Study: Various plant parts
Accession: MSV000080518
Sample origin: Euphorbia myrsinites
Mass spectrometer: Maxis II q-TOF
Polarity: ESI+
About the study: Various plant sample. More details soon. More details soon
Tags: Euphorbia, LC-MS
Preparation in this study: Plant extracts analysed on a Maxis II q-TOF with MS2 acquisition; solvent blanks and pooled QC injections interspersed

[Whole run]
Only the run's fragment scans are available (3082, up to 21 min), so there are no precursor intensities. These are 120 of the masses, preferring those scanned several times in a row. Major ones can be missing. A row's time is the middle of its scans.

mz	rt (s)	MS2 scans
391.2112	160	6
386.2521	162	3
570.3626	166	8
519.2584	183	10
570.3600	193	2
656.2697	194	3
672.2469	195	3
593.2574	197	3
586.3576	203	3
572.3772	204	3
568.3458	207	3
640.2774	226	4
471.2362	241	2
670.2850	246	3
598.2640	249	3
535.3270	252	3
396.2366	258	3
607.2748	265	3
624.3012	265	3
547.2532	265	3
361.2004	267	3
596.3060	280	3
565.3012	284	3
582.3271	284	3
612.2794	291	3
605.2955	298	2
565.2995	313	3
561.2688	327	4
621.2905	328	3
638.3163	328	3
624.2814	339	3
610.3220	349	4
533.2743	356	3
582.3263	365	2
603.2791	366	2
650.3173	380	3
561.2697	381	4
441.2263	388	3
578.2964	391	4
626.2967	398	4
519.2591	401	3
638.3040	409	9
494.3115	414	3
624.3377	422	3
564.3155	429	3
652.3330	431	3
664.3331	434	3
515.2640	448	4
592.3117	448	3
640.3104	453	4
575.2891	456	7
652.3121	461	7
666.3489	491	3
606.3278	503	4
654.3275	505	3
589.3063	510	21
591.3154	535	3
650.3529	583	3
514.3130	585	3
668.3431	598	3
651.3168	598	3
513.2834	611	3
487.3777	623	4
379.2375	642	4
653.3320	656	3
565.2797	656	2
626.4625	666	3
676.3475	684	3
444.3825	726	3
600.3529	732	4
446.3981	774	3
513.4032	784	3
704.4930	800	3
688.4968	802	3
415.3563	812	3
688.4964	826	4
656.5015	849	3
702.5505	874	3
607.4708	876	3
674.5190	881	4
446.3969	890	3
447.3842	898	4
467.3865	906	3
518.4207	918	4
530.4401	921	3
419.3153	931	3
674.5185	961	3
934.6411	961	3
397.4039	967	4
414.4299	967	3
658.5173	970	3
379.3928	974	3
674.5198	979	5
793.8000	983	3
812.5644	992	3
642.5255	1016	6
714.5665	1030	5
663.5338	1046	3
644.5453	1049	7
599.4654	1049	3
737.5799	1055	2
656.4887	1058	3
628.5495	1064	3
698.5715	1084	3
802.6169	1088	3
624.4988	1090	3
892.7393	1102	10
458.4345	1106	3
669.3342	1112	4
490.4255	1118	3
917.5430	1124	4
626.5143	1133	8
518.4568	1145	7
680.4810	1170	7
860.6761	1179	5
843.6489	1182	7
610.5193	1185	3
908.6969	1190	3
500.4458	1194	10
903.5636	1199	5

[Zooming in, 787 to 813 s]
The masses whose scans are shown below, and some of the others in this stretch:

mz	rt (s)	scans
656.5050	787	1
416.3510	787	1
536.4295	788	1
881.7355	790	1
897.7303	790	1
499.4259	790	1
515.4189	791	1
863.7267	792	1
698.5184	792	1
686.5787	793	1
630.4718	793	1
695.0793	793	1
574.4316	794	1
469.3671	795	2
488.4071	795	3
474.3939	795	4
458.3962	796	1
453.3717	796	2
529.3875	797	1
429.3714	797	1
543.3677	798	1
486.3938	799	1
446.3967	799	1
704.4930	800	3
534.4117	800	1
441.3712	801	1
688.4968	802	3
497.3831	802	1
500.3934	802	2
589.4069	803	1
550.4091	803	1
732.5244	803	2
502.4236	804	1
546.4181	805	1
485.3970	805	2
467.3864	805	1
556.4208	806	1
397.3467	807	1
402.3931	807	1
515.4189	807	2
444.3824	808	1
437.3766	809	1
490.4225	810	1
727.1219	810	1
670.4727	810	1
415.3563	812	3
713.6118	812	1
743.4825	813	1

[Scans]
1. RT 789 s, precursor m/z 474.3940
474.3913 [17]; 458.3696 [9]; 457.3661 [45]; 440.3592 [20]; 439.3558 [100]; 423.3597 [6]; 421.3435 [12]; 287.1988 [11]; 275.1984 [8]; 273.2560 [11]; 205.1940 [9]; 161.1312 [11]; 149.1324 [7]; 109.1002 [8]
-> The ion is C30H52NO3+.
Fragment ions:
- 109.1002 C8H13+
- 205.1940 C15H25+
- 273.2560 C20H33+
- 275.1984 C18H27O2+
- 287.1988 C19H27O2+
- 421.3435 C30H45O+
- 439.3558 C30H47O2+
- 457.3661 C30H49O3+
- 474.3913 precursor

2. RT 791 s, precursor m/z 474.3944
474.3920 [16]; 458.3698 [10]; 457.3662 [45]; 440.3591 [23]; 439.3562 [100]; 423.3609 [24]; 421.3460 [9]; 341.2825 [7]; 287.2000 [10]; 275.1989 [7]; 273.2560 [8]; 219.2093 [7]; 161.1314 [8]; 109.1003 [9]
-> C30H52NO3+; most likely C30H48O3 as [M+NH4]+. No structure assigned.
Fragment ions:
- 109.1003 C8H13+
- 219.2093 C16H27+
- 273.2560 C20H33+
- 275.1989 C18H27O2+
- 287.2000 C19H27O2+
- 341.2825 C24H37O+
- 421.3460 C30H45O+
- 439.3562 C30H47O2+
- 457.3662 C30H49O3+
- 474.3920 precursor

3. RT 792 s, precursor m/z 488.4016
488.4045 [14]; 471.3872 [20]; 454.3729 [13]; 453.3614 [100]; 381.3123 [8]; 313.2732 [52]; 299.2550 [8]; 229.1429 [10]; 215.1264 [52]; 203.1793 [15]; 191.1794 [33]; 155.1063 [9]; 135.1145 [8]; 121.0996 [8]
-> By mass alone: 155.1063 C9H15O2+.

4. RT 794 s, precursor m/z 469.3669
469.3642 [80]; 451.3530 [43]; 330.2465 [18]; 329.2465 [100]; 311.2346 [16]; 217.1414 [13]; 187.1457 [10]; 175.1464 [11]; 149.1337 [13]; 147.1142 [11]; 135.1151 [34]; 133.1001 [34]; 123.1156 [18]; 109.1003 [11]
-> The ion is C31H49O3+.
Fragment ions:
- 109.1003 C8H13+
- 123.1156 C9H15+
- 175.1464 C13H19+
- 311.2346 C22H31O+
- 329.2465 C22H33O2+
- 451.3530 C31H47O2+
- 469.3642 precursor

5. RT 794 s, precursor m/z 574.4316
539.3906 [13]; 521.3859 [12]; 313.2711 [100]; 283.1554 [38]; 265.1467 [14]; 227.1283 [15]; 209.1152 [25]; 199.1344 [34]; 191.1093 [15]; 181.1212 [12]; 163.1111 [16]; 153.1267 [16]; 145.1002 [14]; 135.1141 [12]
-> By mass alone: 163.1111 C11H15O+, 145.1002 C11H13+.

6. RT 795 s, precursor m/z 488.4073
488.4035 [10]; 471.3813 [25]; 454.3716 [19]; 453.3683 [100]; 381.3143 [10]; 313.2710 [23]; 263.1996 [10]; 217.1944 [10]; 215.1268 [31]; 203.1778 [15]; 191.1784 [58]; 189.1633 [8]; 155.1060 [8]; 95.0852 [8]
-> C31H54NO3+; most likely C31H50O3 as [M+NH4]+. No structure assigned. A better scan would help confirm this.
Fragment ions:
- 95.0852 C7H11+
- 155.1060 C9H15O2+
- 189.1633 C14H21+
- 191.1784 C14H23+
- 203.1778 C15H23+
- 217.1944 C16H25+
- 263.1996 C17H27O2+
- 313.2710 C19H37O3+
- 453.3683 C31H49O2+
- 471.3813 C31H51O3+
- 488.4035 precursor

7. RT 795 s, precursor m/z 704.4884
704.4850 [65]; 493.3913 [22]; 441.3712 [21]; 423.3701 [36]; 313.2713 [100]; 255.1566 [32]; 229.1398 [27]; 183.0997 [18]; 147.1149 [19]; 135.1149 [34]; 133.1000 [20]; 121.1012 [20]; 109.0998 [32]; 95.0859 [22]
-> By mass alone: 109.0998 C8H13+, 95.0859 C7H11+.

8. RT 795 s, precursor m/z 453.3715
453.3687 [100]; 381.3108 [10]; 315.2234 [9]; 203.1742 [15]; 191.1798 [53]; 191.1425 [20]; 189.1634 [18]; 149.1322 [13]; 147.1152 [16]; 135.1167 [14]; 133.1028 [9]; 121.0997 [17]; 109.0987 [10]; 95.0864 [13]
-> The ion is C31H49O2+.

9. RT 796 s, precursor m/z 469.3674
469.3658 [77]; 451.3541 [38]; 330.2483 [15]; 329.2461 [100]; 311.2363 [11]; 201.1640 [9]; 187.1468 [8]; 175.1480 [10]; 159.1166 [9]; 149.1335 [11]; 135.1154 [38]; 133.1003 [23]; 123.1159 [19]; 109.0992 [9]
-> The ion is C31H49O3+.
Fragment ions:
- 123.1159 C9H15+
- 135.1154 C10H15+
- 159.1166 C12H15+
- 175.1480 C13H19+
- 187.1468 C14H19+
- 201.1640 C15H21+
- 311.2363 C22H31O+
- 329.2461 C22H33O2+
- 451.3541 C31H47O2+
- 469.3658 precursor

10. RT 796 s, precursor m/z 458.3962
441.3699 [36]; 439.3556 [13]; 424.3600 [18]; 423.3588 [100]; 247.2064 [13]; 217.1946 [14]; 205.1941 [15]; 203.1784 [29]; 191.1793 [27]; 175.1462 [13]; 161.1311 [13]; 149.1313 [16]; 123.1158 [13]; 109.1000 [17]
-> C30H52NO2+; most likely C30H48O2 as [M+NH4]+. No structure assigned.
Fragment ions:
- 109.1000 C8H13+
- 123.1158 C9H15+
- 191.1793 C14H23+
- 203.1784 C15H23+
- 205.1941 C15H25+
- 217.1946 C16H25+
- 423.3588 C30H47O+
- 441.3699 C30H49O2+

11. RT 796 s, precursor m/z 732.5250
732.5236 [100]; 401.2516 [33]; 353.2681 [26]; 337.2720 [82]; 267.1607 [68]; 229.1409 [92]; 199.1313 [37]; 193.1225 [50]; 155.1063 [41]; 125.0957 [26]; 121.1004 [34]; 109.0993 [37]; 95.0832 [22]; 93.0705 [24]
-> By mass alone: 155.1063 C9H15O2+, 125.0957 C8H13O+.

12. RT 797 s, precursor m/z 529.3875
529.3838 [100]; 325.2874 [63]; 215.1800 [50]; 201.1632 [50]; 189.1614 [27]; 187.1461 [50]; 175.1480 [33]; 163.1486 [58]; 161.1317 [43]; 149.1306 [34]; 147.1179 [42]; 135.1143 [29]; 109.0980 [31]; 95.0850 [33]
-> The ion is C33H53O5+.

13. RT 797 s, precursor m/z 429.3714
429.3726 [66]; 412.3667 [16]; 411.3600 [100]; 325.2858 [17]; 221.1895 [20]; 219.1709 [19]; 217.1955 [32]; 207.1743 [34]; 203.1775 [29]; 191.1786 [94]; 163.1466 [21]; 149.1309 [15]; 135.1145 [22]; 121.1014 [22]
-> C29H49O2+; most likely C29H48O2 as [M+H]+. No structure assigned.
Fragment ions:
- 163.1466 C12H19+
- 191.1786 C14H23+
- 203.1775 C15H23+
- 207.1743 C14H23O+
- 221.1895 C15H25O+
- 325.2858 C24H37+
- 411.3600 C29H47O+
- 412.3667 C29H48O+•
- 429.3726 precursor

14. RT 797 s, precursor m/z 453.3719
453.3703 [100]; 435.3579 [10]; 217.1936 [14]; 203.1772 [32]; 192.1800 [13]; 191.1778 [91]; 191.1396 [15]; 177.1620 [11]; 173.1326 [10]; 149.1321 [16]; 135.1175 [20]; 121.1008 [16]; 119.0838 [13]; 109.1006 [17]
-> The ion is C31H49O2+. Likely class: Prenol lipids.
Fragment ions:
- 109.1006 C8H13+
- 173.1326 C13H17+
- 177.1620 C13H21+
- 191.1778 C14H23+
- 203.1772 C15H23+
- 217.1936 C16H25+
- 435.3579 C31H47O+
- 453.3703 precursor

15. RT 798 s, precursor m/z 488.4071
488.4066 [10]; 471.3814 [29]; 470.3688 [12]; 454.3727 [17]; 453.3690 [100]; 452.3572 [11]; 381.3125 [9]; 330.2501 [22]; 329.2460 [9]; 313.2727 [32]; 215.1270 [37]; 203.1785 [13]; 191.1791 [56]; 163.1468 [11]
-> C31H54NO3+; most likely C31H50O3 as [M+NH4]+. No structure assigned. A better scan would help confirm this.
Fragment ions:
- 163.1468 C12H19+
- 191.1791 C14H23+
- 203.1785 C15H23+
- 313.2727 C19H37O3+
- 329.2460 C22H33O2+
- 453.3690 C31H49O2+
- 471.3814 C31H51O3+
- 488.4066 precursor

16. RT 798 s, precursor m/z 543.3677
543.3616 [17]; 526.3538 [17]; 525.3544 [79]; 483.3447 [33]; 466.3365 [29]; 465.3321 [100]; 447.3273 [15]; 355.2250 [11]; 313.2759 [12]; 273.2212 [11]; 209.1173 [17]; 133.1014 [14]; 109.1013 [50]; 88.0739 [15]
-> Neutral losses: H2O to 525.3544, C2H4O2 to 483.3447. By mass alone: 109.1013 C8H13+.

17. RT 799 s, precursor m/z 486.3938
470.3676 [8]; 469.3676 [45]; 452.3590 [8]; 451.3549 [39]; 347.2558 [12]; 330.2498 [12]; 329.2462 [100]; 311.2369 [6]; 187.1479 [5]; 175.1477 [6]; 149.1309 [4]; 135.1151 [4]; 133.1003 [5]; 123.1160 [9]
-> The ion is C31H52NO3+.
Fragment ions:
- 123.1160 C9H15+
- 175.1477 C13H19+
- 187.1479 C14H19+
- 311.2369 C22H31O+
- 329.2462 C22H33O2+
- 347.2558 C22H35O3+
- 451.3549 C31H47O2+
- 469.3676 C31H49O3+

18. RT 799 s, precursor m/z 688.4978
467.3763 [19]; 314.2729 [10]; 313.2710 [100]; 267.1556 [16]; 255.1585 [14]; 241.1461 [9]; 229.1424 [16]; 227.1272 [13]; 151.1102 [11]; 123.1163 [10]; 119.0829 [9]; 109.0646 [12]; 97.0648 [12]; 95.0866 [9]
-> C37H70NO10+; most likely C37H66O10 as [M+NH4]+. No structure assigned.
Fragment ions:
- 97.0648 C6H9O+
- 109.0646 C7H9O+
- 123.1163 C9H15+
- 151.1102 C10H15O+
- 227.1272 C12H19O4+
- 229.1424 C12H21O4+
- 255.1585 C14H23O4+
- 313.2710 C19H37O3+

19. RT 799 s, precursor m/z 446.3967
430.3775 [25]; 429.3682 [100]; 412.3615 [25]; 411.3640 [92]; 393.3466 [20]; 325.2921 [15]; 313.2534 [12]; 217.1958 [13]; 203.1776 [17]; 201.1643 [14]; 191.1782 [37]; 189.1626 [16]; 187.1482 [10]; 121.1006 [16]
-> C29H52NO2+; most likely C29H48O2 as [M+NH4]+. No structure assigned.
Fragment ions:
- 187.1482 C14H19+
- 189.1626 C14H21+
- 191.1782 C14H23+
- 203.1776 C15H23+
- 429.3682 C29H49O2+
- 430.3775 C29H50O2+•

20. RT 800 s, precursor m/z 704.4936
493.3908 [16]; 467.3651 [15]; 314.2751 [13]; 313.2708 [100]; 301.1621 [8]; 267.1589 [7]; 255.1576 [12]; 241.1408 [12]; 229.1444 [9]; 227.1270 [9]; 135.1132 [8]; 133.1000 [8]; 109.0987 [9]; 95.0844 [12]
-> Ion formula probably C37H70NO11+. A better scan would help confirm this.
Fragment ions:
- 95.0844 C7H11+
- 227.1270 C12H19O4+
- 255.1576 C14H23O4+
- 267.1589 C15H23O4+
- 301.1621 C15H25O6+
- 313.2708 C19H37O3+

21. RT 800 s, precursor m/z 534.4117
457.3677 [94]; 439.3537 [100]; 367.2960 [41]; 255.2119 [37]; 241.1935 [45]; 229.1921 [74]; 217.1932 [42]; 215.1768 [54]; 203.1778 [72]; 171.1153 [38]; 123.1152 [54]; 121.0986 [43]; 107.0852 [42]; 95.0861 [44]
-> By mass alone: 171.1153 C13H15+, 107.0852 C8H11+.

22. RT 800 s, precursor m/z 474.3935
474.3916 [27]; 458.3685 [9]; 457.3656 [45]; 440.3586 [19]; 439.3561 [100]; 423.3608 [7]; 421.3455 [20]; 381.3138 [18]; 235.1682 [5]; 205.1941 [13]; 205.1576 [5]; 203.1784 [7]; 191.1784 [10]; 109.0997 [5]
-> The ion is C30H52NO3+.
Fragment ions:
- 109.0997 C8H13+
- 191.1784 C14H23+
- 203.1784 C15H23+
- 205.1576 C14H21O+
- 205.1941 C15H25+
- 235.1682 C15H23O2+
- 381.3138 C27H41O+
- 421.3455 C30H45O+
- 439.3561 C30H47O2+
- 457.3656 C30H49O3+
- 474.3916 precursor

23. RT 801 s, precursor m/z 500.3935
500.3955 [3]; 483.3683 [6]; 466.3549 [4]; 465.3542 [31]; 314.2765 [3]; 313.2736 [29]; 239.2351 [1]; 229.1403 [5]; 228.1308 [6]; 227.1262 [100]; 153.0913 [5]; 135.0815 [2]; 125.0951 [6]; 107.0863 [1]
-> C28H54NO6+; most likely C28H50O6 as [M+NH4]+. No structure assigned. Likely class: Glycerolipids.
Fragment ions:
- 125.0951 C8H13O+
- 227.1262 C12H19O4+
- 313.2736 C19H37O3+
- 465.3542 C28H49O5+
- 483.3683 C28H51O6+
- 500.3955 precursor

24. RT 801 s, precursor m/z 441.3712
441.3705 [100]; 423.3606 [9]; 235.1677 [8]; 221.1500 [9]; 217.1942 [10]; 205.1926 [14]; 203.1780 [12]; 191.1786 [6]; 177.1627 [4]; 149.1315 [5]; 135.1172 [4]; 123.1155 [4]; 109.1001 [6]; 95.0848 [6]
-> The ion is C30H49O2+.
Fragment ions:
- 95.0848 C7H11+
- 109.1001 C8H13+
- 123.1155 C9H15+
- 135.1172 C10H15+
- 177.1627 C13H21+
- 191.1786 C14H23+
- 203.1780 C15H23+
- 217.1942 C16H25+
- 235.1677 C15H23O2+
- 423.3606 C30H47O+
- 441.3705 precursor

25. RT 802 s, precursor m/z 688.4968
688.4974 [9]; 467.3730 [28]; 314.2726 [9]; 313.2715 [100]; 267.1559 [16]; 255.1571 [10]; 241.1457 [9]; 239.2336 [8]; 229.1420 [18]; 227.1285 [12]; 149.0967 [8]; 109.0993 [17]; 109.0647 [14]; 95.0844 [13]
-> C37H70NO10+; most likely C37H66O10 as [M+NH4]+. No structure assigned.
Fragment ions:
- 95.0844 C7H11+
- 109.0647 C7H9O+
- 227.1285 C15H17NO+•
- 229.1420 C12H21O4+
- 255.1571 C14H23O4+
- 313.2715 C19H37O3+
- 467.3730 C28H51O5+
- 688.4974 precursor

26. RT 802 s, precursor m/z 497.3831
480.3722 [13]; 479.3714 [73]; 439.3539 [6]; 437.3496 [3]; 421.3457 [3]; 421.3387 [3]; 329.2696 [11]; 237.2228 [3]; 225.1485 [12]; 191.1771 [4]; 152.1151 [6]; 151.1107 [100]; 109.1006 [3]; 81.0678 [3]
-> Ion formula probably C29H53O6+.
Fragment ions:
- 151.1107 C10H15O+
- 225.1485 C13H21O3+
- 479.3714 C29H51O5+

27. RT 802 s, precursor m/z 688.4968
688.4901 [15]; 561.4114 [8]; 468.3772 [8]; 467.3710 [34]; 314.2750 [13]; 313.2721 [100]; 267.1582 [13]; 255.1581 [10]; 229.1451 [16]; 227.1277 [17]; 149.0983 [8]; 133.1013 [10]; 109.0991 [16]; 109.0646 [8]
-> C37H70NO10+; most likely C37H66O10 as [M+NH4]+. No structure assigned.
Fragment ions:
- 109.0646 C7H9O+
- 227.1277 C12H19O4+
- 229.1451 C15H19NO+•
- 255.1581 C14H23O4+
- 267.1582 C15H23O4+
- 313.2721 C19H37O3+
- 467.3710 C28H51O5+
- 561.4114 C34H57O6+
- 688.4901 precursor

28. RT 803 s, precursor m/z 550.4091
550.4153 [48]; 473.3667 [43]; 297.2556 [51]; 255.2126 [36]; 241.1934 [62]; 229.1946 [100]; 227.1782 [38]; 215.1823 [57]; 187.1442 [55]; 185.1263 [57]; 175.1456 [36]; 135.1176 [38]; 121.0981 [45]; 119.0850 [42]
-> Ion formula probably C32H56NO6+.

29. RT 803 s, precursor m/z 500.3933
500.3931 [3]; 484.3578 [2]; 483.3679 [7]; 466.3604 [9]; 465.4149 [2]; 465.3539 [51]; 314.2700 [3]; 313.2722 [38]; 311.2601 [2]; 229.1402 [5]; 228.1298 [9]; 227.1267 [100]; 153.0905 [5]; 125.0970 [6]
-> C28H54NO6+; most likely C28H50O6 as [M+NH4]+. No structure assigned. Likely class: Glycerolipids.
Fragment ions:
- 153.0905 C9H13O2+
- 227.1267 C12H19O4+
- 313.2722 C19H37O3+
- 465.3539 C28H49O5+
- 483.3679 C28H51O6+
- 500.3931 precursor

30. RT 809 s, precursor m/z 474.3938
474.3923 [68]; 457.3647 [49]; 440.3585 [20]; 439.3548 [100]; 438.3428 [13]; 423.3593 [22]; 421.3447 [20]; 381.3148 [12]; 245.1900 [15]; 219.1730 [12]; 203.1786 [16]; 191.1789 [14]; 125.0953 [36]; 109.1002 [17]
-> C30H52NO3+; most likely C30H48O3 as [M+NH4]+. No structure assigned.
Fragment ions:
- 109.1002 C8H13+
- 125.0953 C8H13O+
- 191.1789 C14H23+
- 203.1786 C15H23+
- 219.1730 C15H23O+
- 245.1900 C17H25O+
- 381.3148 C27H41O+
- 421.3447 C30H45O+
- 439.3548 C30H47O2+
- 457.3647 C30H49O3+
- 474.3923 precursor

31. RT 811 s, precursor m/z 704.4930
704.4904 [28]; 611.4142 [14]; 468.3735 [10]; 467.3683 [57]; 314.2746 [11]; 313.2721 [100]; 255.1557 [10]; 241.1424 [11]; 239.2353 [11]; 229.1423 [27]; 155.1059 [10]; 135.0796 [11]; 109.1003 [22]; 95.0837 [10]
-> Ion formula probably C37H70NO11+.
Fragment ions:
- 109.1003 C8H13+
- 135.0796 C9H11O+
- 155.1059 C9H15O2+
- 229.1423 C12H21O4+
- 239.2353 C16H31O+
- 241.1424 C13H21O4+
- 313.2721 C19H37O3+
- 467.3683 C28H51O5+
- 611.4142 C34H59O9+
- 704.4904 precursor

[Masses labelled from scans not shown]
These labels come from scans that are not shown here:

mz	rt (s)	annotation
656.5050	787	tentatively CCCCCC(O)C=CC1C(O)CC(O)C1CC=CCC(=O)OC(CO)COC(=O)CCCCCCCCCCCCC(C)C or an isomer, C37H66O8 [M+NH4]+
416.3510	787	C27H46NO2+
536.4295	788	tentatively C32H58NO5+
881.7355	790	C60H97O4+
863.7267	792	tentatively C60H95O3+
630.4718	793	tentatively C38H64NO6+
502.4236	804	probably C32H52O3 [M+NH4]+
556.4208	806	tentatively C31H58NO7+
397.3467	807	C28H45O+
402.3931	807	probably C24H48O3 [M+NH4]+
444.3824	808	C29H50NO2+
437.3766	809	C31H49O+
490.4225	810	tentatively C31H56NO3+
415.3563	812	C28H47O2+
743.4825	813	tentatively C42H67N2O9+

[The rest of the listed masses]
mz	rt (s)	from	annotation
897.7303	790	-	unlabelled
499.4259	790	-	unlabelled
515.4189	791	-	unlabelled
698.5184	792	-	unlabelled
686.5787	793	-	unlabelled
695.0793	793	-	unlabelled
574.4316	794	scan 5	unlabelled
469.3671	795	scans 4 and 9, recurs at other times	C31H49O3+ (perhaps background, or a peak's tail)
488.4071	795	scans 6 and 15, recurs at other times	probably C31H50O3 [M+NH4]+ (perhaps background, or a peak's tail)
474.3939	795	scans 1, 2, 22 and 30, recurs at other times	probably C30H48O3 [M+NH4]+ (perhaps background, or a peak's tail)
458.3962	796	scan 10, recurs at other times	probably C30H48O2 [M+NH4]+ (perhaps background, or a peak's tail)
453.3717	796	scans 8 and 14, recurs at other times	probably C31H49O2+ (perhaps background, or a peak's tail)
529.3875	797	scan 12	probably C33H53O5+
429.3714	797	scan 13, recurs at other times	probably C29H48O2 [M+H]+ (perhaps background, or a peak's tail)
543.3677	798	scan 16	unlabelled
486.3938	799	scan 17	C31H52NO3+
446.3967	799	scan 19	probably C29H48O2 [M+NH4]+
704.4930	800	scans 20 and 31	tentatively C37H70NO11+
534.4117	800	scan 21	unlabelled
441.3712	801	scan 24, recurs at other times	C30H49O2+ (perhaps background, or a peak's tail)
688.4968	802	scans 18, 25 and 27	probably C37H66O10 [M+NH4]+
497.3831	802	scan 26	tentatively C29H53O6+
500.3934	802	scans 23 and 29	probably C28H50O6 [M+NH4]+
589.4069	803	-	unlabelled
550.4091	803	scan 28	tentatively C32H56NO6+
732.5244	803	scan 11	unlabelled
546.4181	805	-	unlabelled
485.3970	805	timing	probably [M+H]+ of the molecule that gives 502.4236 (C32H52O3)
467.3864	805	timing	probably [M+H-H2O]+ of the molecule that gives 502.4236 (C32H52O3)
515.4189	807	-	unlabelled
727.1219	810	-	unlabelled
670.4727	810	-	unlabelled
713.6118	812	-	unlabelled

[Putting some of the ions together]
- At 804 s, 3 masses probably come from one molecule, C32H52O3: 502.4236 [M+NH4]+, 485.3970 [M+H]+ and 467.3864 [M+H-H2O]+.